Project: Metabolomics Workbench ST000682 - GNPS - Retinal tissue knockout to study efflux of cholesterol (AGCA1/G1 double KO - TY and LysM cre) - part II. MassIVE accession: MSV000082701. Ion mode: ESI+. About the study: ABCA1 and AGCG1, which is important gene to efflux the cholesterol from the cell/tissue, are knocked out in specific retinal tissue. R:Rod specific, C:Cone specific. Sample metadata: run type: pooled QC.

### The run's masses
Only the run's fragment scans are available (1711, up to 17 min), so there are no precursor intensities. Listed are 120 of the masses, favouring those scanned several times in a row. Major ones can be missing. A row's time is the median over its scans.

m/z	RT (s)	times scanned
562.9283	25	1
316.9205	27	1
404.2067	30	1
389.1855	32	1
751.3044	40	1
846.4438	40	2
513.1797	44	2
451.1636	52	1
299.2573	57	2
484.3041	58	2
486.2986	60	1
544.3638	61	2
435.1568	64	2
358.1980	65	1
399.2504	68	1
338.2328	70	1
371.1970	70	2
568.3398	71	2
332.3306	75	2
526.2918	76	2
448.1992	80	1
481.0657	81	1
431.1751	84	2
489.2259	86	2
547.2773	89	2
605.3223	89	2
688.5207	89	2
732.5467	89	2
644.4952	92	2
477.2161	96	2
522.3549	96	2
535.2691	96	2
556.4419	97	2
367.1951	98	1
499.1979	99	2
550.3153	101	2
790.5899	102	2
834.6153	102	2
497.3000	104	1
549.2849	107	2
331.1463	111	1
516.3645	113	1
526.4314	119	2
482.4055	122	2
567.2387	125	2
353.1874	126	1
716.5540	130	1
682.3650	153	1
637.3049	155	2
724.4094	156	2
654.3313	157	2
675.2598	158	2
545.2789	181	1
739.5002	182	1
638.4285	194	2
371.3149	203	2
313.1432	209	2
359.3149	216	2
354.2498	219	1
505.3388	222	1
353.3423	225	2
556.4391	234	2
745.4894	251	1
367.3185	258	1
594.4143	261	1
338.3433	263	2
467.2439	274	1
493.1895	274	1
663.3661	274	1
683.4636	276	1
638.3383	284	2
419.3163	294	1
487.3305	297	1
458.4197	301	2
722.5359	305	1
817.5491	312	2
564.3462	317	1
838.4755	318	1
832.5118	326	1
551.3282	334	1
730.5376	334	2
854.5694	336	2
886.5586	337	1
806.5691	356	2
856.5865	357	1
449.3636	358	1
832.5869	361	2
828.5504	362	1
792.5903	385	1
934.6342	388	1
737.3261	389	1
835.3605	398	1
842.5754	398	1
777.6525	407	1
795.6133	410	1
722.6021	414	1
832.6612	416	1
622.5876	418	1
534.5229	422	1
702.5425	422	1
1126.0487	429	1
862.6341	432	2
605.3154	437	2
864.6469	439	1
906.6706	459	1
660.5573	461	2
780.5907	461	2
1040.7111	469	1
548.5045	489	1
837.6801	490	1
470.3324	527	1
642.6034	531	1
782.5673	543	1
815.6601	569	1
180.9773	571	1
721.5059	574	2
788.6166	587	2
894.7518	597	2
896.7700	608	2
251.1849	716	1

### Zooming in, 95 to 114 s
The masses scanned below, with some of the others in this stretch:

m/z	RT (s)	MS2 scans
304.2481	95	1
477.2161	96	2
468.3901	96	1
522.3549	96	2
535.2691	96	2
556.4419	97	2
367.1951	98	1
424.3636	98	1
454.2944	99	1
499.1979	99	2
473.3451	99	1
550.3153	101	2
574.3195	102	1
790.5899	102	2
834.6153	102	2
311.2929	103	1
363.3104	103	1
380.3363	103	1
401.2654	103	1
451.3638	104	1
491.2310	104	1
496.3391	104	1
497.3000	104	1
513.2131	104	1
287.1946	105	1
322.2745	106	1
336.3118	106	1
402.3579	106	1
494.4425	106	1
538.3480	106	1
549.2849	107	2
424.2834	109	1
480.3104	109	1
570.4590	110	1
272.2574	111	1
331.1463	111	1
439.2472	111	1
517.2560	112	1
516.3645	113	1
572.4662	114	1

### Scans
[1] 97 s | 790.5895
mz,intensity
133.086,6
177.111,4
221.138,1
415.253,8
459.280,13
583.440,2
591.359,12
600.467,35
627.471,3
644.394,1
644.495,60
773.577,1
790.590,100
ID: Best ion formula, uncertain: C39H84NO14+. This spectrum alone may not be enough to confirm it.

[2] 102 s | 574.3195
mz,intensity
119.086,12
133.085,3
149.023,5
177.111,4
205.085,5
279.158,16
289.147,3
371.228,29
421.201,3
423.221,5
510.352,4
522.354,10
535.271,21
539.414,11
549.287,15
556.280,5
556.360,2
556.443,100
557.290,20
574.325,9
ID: Mass differences fit NH3 to 557.290. By mass alone: 119.086 C9H11+.

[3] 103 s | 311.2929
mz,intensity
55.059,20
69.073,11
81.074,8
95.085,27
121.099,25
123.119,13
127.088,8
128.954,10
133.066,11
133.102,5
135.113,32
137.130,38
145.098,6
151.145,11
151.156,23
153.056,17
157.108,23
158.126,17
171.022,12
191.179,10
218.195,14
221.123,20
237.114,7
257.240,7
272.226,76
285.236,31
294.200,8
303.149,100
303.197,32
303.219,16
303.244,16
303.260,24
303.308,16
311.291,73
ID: No confident match or formula.

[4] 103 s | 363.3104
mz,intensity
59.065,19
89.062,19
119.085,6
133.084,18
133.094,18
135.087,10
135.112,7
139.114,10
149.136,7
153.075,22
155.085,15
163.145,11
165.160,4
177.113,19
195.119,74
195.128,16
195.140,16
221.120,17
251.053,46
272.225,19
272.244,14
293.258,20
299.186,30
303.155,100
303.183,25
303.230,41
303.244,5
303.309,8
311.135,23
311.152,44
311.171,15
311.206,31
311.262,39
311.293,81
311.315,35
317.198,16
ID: By mass alone: 155.085 C12H11+, 119.085 C9H11+.

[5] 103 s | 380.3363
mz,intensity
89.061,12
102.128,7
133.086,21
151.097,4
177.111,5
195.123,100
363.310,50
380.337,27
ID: Likely 3,6,9,12-Tetraoxatetracosan-1-ol, CCCCCCCCCCCCOCCOCCOCCOCCO or a close isomer (C20H42O5, [M+NH4]+). Likely class: Organooxygen compounds.
Assigned peaks: 151.097: C6H15O4+; 195.123: C8H19O5+ (C12H27N lost); 363.310: C20H43O5+ (NH3 lost); 380.337: C20H46NO5+ precursor

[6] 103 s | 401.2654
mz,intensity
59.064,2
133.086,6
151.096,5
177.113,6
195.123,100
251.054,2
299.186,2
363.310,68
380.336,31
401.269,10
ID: Appears at about the same time as scan 5, and together they fit one molecule, C20H42O5, as [M+NH4]+ there and [M+K]+ here. [M+K]+ of C20H42O5; a weak lead is 3,6,9,12-Tetraoxatetracosan-1-ol, CCCCCCCCCCCCOCCOCCOCCOCCO or something close to it. Another ion of the same compound would help confirm this.
Assigned peaks: 151.096: C6H15O4+; 195.123: C8H19O5+; 401.269: C20H42KO5+ precursor

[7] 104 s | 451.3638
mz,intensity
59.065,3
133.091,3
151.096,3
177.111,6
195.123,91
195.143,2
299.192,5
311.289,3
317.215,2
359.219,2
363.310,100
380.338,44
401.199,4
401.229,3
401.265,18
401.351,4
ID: Best ion formula, uncertain: C24H51O7+.
Assigned peaks: 195.123: C8H19O5+; 363.310: C20H43O5+ (C4H8O2 lost)
Chance of each structure for C24H50O7 [M+H]+: Hexaethylene glycol monododecyl ether, CCCCCCCCCCCCOCCOCCOCCOCCOCCOCCO, p=0.21; something else, p=0.79

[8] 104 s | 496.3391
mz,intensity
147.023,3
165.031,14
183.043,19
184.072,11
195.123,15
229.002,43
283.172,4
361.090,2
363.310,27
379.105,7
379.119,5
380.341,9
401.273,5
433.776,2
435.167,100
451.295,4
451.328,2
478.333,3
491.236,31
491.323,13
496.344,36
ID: Best ion formula, uncertain: C24H51NO7P+.

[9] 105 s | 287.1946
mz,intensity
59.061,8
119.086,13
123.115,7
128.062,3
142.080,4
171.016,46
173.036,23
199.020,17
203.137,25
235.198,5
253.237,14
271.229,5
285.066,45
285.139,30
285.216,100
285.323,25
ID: By mass alone: 59.061 C2H7N2+.

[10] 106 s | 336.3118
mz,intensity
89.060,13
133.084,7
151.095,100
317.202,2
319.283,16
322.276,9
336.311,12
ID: Composition C18H42NO4+; not identified further. A better scan would help confirm this.

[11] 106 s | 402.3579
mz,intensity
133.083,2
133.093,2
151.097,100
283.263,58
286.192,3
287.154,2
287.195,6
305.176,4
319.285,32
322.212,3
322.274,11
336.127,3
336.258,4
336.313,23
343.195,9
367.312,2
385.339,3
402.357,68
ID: Best ion formula, uncertain: C23H48NO4+.
Assigned peaks: 151.097: C6H15O4+; 283.263: C18H35O2+ (C5H13NO2 lost); 319.285: C18H39O4+ (C5H9N lost); 322.274: C20H36NO2+; 402.357: C23H48NO4+ precursor

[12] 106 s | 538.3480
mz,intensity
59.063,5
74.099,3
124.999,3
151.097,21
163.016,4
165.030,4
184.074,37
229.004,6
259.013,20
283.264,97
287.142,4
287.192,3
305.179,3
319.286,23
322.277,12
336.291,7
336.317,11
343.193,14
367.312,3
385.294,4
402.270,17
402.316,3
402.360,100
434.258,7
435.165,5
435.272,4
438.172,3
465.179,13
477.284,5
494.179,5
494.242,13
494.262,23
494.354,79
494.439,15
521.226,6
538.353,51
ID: Best ion formula, uncertain: C26H53NO8P+. A better scan would help confirm this.
Assigned peaks: 151.097: C6H15O4+; 184.074: C5H15NO4P+; 283.264: C18H35O2+; 319.286: C18H39O4+; 322.277: C20H36NO2+; 336.291: C21H38NO2+; 402.360: C23H48NO4+ (C3H5O4P lost); 538.353: C26H53NO8P+ precursor

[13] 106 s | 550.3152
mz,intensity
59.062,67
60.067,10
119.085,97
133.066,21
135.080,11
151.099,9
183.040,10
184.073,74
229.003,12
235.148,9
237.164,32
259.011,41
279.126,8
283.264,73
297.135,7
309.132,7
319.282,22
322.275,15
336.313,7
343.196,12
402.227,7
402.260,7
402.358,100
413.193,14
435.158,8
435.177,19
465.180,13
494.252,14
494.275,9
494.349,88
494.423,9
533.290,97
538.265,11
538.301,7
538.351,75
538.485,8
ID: Tentative formulas, best first: C25H48N3O8S+, score 0.10. Mass differences fit NH3 to 533.290, C4H8 to 494.252. By mass alone: 119.085 C9H11+.

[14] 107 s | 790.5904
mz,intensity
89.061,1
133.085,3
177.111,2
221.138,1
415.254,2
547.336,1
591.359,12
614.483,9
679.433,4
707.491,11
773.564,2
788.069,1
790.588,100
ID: Best ion formula, uncertain: C39H84NO14+. This spectrum alone may not be enough to confirm it.

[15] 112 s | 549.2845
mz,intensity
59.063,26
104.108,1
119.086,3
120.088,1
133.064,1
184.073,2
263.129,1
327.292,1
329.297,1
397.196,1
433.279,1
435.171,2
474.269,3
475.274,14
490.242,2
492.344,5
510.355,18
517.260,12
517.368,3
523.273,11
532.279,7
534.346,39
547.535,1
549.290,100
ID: Mass differences fit CH4O to 517.260. By mass alone: 119.086 C9H11+.

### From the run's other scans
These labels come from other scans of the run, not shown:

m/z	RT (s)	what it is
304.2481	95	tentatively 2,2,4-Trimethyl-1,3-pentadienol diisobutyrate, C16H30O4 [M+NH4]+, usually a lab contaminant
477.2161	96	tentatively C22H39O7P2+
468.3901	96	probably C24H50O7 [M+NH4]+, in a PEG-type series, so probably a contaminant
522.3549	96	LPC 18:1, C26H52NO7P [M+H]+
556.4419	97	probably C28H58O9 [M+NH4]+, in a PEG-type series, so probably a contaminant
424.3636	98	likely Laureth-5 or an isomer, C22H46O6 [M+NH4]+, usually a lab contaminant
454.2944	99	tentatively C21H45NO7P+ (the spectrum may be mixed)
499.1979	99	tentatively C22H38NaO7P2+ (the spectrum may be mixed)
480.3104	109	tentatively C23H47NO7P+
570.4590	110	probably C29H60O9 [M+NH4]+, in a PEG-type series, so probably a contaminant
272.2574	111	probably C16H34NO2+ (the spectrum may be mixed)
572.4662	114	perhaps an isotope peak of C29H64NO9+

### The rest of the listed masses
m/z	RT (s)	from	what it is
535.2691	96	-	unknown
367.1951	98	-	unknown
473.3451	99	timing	probably [M+Na]+ of the molecule that gives 468.3901 (C24H50O7), in a PEG-type series, so probably a contaminant
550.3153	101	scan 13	unknown
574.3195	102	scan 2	unknown
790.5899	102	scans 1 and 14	tentatively C39H84NO14+
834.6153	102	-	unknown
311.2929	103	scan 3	unknown
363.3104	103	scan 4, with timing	probably [M+H]+ of the molecule that gives 380.3363 (likely 3,6,9,12-Tetraoxatetracosan-1-ol or an isomer), usually a lab contaminant
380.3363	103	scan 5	likely 3,6,9,12-Tetraoxatetracosan-1-ol or an isomer, C20H42O5 [M+NH4]+, usually a lab contaminant
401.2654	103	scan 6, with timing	probably [M+K]+ of the molecule that gives 380.3363 (likely 3,6,9,12-Tetraoxatetracosan-1-ol or an isomer), usually a lab contaminant
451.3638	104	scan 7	tentatively C24H51O7+
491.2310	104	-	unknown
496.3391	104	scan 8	tentatively C24H51NO7P+
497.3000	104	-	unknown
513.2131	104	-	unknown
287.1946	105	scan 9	unknown
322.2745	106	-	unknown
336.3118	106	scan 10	probably C18H42NO4+, in a PEG-type series, so probably a contaminant
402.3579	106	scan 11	tentatively C23H48NO4+
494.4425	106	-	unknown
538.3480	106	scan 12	tentatively C26H53NO8P+
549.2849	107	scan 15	unknown
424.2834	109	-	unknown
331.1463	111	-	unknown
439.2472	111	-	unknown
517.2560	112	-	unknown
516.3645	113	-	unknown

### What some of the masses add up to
- At 96 s, 2 masses probably come from one molecule, C24H50O7, in a PEG-type series, so probably a contaminant: 468.3901 [M+NH4]+ and 473.3451 [M+Na]+.
- At 103 s, 3 masses probably come from one molecule, likely 3,6,9,12-Tetraoxatetracosan-1-ol or an isomer (C20H42O5), usually a lab contaminant: 380.3363 [M+NH4]+, 363.3104 [M+H]+ and 401.2654 [M+K]+.